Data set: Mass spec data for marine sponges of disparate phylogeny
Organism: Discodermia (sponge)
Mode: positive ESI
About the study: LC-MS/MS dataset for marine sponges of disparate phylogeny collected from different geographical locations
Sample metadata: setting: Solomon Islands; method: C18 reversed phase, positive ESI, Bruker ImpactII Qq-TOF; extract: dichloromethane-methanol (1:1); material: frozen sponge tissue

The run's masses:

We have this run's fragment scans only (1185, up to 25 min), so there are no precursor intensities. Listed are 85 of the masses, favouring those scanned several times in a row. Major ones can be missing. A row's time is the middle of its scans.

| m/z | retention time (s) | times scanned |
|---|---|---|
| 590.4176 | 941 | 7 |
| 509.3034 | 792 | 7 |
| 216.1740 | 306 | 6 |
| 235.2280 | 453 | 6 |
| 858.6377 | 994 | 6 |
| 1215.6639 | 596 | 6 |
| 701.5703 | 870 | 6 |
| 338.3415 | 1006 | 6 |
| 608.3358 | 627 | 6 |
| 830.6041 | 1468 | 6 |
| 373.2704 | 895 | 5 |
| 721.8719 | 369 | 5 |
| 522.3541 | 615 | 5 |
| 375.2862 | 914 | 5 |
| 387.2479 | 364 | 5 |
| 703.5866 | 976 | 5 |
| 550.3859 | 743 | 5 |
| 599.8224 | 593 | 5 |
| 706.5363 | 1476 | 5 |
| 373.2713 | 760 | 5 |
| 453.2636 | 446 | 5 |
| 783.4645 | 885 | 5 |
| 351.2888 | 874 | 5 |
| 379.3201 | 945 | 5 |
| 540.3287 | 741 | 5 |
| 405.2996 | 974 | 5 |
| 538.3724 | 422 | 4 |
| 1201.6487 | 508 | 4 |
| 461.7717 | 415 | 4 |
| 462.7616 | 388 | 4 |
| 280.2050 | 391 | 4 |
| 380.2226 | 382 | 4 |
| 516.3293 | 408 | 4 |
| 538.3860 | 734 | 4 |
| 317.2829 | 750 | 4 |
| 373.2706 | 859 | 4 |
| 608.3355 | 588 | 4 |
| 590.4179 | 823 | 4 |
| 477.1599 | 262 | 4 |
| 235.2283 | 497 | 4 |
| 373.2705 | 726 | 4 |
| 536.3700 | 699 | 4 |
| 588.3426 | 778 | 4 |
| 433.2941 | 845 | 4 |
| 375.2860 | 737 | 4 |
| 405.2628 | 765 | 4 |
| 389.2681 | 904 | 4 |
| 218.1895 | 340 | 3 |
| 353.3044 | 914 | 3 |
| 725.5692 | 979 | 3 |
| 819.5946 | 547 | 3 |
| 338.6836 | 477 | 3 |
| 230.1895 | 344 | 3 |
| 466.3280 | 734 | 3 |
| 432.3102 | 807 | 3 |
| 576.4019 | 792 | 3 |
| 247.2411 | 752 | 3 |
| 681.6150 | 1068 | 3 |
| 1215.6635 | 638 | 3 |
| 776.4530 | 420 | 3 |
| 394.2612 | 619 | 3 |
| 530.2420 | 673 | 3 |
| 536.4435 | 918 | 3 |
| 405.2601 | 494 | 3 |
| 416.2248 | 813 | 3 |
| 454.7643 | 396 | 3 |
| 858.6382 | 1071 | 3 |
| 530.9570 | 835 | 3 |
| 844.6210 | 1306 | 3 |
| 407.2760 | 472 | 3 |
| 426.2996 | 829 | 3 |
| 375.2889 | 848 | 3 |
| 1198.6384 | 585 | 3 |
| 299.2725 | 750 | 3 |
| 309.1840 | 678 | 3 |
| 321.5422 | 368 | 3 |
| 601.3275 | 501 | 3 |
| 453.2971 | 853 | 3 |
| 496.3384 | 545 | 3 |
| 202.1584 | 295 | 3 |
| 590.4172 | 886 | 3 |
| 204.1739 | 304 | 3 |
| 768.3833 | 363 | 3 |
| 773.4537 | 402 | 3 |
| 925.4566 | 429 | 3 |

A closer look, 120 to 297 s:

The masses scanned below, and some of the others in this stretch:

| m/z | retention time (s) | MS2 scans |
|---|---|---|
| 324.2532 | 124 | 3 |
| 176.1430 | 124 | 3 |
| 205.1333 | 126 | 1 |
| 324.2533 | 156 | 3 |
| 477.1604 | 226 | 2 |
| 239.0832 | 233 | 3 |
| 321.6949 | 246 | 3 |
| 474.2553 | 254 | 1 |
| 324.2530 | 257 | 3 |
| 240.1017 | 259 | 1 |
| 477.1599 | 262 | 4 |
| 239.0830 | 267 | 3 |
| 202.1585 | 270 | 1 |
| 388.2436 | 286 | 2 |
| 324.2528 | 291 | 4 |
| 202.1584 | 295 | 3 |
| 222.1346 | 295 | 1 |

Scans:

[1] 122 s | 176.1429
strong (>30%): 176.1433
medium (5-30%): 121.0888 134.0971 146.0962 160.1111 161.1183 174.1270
The ion is C12H18N+. (p = 1.00).
Annotated peaks: m/z 121.0888 C8H11N+•; m/z 146.0962 C10H12N+ (loss of C2H6); m/z 160.1111 C11H14N+ (loss of CH4); m/z 161.1183 C11H15N+•; m/z 176.1433 precursor

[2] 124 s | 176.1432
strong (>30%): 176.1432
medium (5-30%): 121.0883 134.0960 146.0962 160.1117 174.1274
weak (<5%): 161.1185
The ion is C12H18N+. (p = 1.00).
Annotated peaks: m/z 121.0883 C8H11N+•; m/z 134.0960 C9H12N+ (loss of C3H6); m/z 146.0962 C10H12N+ (loss of C2H6); m/z 160.1117 C11H14N+ (loss of CH4); m/z 161.1185 C11H15N+•; m/z 176.1432 precursor

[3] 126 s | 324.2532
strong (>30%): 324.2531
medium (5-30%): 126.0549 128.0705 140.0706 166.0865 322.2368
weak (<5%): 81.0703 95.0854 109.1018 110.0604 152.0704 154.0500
Likely formula C19H33NO3 ([M+H]+, ion C19H34NO3+). (p = 0.99). Likely class: Pyrrolidines.
Annotated peaks: m/z 81.0703 C6H9+; m/z 95.0854 C7H11+; m/z 110.0604 C6H8NO+; m/z 126.0549 C6H8NO2+; m/z 128.0705 C6H10NO2+; m/z 140.0706 C7H10NO2+; m/z 152.0704 C8H10NO2+; m/z 154.0500 C7H8NO3+; m/z 166.0865 C9H12NO2+; m/z 324.2531 precursor
Chance of each structure for C19H33NO3 [M+H]+: Melophlin O, CCC(C)CCCCCCCCC(O)=C1C(=O)C(C)N(C)C1=O, p=0.15; Melophlin N, CC(C)CCCCCCCCCC(O)=C1C(=O)C(C)N(C)C1=O, p=0.12; Melophlin C, CCCCCCCC(C)CCCC(O)=C1C(=O)C(C)N(C)C1=O, p=0.09; melophlin B, CCCCCCCCC(C)CCC(O)=C1C(=O)C(C)N(C)C1=O, p=0.06; other, p=0.58

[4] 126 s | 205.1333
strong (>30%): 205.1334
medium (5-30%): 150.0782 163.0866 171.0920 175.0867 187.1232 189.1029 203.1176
Likely formula C12H16N2O ([M+H]+, ion C12H17N2O+).

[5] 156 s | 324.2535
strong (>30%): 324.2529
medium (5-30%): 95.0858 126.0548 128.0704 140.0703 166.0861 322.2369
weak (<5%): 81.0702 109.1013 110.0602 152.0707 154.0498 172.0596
Likely formula C19H33NO3 ([M+H]+, ion C19H34NO3+). (p = 0.99). Likely class: Pyrrolidines.
Annotated peaks: m/z 81.0702 C6H9+; m/z 95.0858 C7H11+; m/z 109.1013 C8H13+; m/z 110.0602 C6H8NO+; m/z 126.0548 C6H8NO2+; m/z 128.0704 C6H10NO2+; m/z 140.0703 C7H10NO2+; m/z 152.0707 C8H10NO2+; m/z 154.0498 C7H8NO3+; m/z 166.0861 C9H12NO2+; m/z 324.2529 precursor
Chance of each structure for C19H33NO3 [M+H]+: Melophlin O, CCC(C)CCCCCCCCC(O)=C1C(=O)C(C)N(C)C1=O, p=0.15; Melophlin N, CC(C)CCCCCCCCCC(O)=C1C(=O)C(C)N(C)C1=O, p=0.12; Melophlin C, CCCCCCCC(C)CCCC(O)=C1C(=O)C(C)N(C)C1=O, p=0.09; melophlin B, CCCCCCCCC(C)CCC(O)=C1C(=O)C(C)N(C)C1=O, p=0.06; other, p=0.58

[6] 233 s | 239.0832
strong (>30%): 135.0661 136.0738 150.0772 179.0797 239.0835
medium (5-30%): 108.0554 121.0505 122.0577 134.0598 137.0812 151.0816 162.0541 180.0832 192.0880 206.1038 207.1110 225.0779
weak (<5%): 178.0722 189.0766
No confident match or formula.

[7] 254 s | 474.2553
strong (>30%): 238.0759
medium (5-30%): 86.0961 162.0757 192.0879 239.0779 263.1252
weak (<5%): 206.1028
By mass alone: 162.0757 C6H12NO4+, 86.0961 C5H12N+.

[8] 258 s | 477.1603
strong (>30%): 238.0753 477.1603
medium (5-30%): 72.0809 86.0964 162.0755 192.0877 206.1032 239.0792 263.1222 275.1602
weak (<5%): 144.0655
By mass alone: 162.0755 C6H12NO4+, 86.0964 C5H12N+, 72.0809 C4H10N+.

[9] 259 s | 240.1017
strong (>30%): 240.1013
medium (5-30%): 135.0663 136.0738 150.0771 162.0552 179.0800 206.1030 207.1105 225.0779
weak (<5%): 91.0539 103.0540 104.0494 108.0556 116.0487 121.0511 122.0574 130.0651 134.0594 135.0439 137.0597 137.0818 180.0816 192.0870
Neutral losses: C6H6 to 162.0552. By mass alone: 150.0771 C6H8N5+, 137.0818 C6H9N4+, 135.0663 C6H7N4+, 130.0651 C9H8N+, 116.0487 C8H6N+, 104.0494 C7H6N+, 103.0540 C8H7+, 91.0539 C7H7+.

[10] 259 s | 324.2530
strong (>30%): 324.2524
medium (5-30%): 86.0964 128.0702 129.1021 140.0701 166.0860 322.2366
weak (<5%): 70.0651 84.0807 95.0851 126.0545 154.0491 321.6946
Likely formula C19H33NO3 ([M+H]+, ion C19H34NO3+). (p = 0.86).
Annotated peaks: m/z 70.0651 C4H8N+; m/z 84.0807 C5H10N+; m/z 86.0964 C5H12N+; m/z 95.0851 C7H11+; m/z 126.0545 C6H8NO2+; m/z 128.0702 C6H10NO2+; m/z 140.0701 C7H10NO2+; m/z 154.0491 C7H8NO3+; m/z 166.0860 C9H12NO2+; m/z 324.2524 precursor
Chance of each structure for C19H33NO3 [M+H]+: Melophlin O, CCC(C)CCCCCCCCC(O)=C1C(=O)C(C)N(C)C1=O, p=0.15; Melophlin C, CCCCCCCC(C)CCCC(O)=C1C(=O)C(C)N(C)C1=O, p=0.15; Melophlin N, CC(C)CCCCCCCCCC(O)=C1C(=O)C(C)N(C)C1=O, p=0.10; melophlin B, CCCCCCCCC(C)CCC(O)=C1C(=O)C(C)N(C)C1=O, p=0.09; other, p=0.51

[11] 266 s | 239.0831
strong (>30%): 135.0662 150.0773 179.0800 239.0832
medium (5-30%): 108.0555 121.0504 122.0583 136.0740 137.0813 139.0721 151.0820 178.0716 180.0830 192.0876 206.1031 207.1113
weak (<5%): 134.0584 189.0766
No confident match or formula.

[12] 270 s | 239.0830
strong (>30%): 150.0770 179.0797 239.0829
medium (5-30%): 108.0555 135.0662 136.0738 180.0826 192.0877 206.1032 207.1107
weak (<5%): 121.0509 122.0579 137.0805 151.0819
By mass alone: 150.0770 C6H8N5+.

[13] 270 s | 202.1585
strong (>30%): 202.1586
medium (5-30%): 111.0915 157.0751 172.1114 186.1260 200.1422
Tentative composition C14H20N+.

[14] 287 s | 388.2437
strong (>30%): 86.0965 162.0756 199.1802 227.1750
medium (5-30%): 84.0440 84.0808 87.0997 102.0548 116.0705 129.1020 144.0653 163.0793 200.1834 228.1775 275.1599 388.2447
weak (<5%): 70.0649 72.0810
Likely formula C18H33N3O6 ([M+H]+, ion C18H34N3O6+). (p = 0.99).
Annotated peaks: m/z 70.0649 C4H8N+; m/z 72.0810 C4H10N+; m/z 84.0440 C4H6NO+; m/z 84.0808 C5H10N+; m/z 86.0965 C5H12N+; m/z 102.0548 C4H8NO2+; m/z 116.0705 C5H10NO2+; m/z 129.1020 C6H13N2O+; m/z 144.0653 C6H10NO3+; m/z 162.0756 C6H12NO4+; m/z 199.1802 C11H23N2O+; m/z 227.1750 C12H23N2O2+; m/z 275.1599 C12H23N2O5+; m/z 388.2447 precursor

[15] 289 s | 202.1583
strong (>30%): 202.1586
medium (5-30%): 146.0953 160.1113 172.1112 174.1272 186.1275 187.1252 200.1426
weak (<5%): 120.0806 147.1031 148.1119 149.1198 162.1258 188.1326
The ion is C14H20N+. (p = 0.96).
Annotated peaks: m/z 120.0806 C8H10N+ (loss of C6H10); m/z 146.0953 C10H12N+ (loss of C4H8); m/z 147.1031 C10H13N+•; m/z 148.1119 C10H14N+ (loss of C4H6); m/z 149.1198 C10H15N+•; m/z 160.1113 C11H14N+ (loss of C3H6); m/z 172.1112 C12H14N+ (loss of C2H6); m/z 174.1272 C12H16N+ (loss of C2H4); m/z 186.1275 C13H16N+ (loss of CH4); m/z 202.1586 precursor

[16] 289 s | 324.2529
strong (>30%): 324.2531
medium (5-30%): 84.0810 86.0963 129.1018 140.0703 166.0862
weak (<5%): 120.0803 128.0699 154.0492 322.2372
Likely formula C19H33NO3 ([M+H]+, ion C19H34NO3+). (p = 0.85).
Annotated peaks: m/z 84.0810 C5H10N+; m/z 86.0963 C5H12N+; m/z 120.0803 C8H10N+; m/z 128.0699 C6H10NO2+; m/z 140.0703 C7H10NO2+; m/z 154.0492 C7H8NO3+; m/z 166.0862 C9H12NO2+; m/z 324.2531 precursor
Chance of each structure for C19H33NO3 [M+H]+: Melophlin O, CCC(C)CCCCCCCCC(O)=C1C(=O)C(C)N(C)C1=O, p=0.15; Melophlin C, CCCCCCCC(C)CCCC(O)=C1C(=O)C(C)N(C)C1=O, p=0.15; Melophlin N, CC(C)CCCCCCCCCC(O)=C1C(=O)C(C)N(C)C1=O, p=0.10; melophlin B, CCCCCCCCC(C)CCC(O)=C1C(=O)C(C)N(C)C1=O, p=0.09; other, p=0.51

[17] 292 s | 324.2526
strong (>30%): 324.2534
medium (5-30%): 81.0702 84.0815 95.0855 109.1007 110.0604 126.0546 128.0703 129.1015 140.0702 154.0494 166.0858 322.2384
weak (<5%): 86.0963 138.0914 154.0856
Likely formula C19H33NO3 ([M+H]+, ion C19H34NO3+). (p = 0.85).
Annotated peaks: m/z 81.0702 C6H9+; m/z 86.0963 C5H12N+; m/z 95.0855 C7H11+; m/z 109.1007 C8H13+; m/z 110.0604 C6H8NO+; m/z 126.0546 C6H8NO2+; m/z 128.0703 C6H10NO2+; m/z 138.0914 C8H12NO+; m/z 140.0702 C7H10NO2+; m/z 154.0494 C7H8NO3+; m/z 154.0856 C8H12NO2+; m/z 166.0858 C9H12NO2+; m/z 324.2534 precursor
Chance of each structure for C19H33NO3 [M+H]+: Melophlin O, CCC(C)CCCCCCCCC(O)=C1C(=O)C(C)N(C)C1=O, p=0.15; Melophlin C, CCCCCCCC(C)CCCC(O)=C1C(=O)C(C)N(C)C1=O, p=0.15; Melophlin N, CC(C)CCCCCCCCCC(O)=C1C(=O)C(C)N(C)C1=O, p=0.10; melophlin B, CCCCCCCCC(C)CCC(O)=C1C(=O)C(C)N(C)C1=O, p=0.09; other, p=0.51

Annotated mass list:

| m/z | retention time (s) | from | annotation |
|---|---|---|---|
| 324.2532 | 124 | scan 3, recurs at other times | probably C19H33NO3 [M+H]+ (perhaps background, or a peak's tail) |
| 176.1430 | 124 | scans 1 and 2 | C12H18N+ |
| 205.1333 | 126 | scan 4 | probably C12H16N2O [M+H]+ |
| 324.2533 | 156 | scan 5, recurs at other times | probably C19H33NO3 [M+H]+ (perhaps background, or a peak's tail) |
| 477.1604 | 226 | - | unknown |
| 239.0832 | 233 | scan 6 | unknown |
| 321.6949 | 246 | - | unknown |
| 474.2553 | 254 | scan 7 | unknown |
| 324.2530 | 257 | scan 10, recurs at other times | probably C19H33NO3 [M+H]+ (perhaps background, or a peak's tail) |
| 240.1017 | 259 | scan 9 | unknown |
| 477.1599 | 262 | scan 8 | unknown |
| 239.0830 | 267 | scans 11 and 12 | unknown |
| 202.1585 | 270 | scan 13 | tentatively C14H20N+ |
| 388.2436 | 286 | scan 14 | probably C18H33N3O6 [M+H]+ |
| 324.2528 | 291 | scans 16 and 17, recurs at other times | probably C19H33NO3 [M+H]+ (perhaps background, or a peak's tail) |
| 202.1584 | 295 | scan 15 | C14H20N+ |
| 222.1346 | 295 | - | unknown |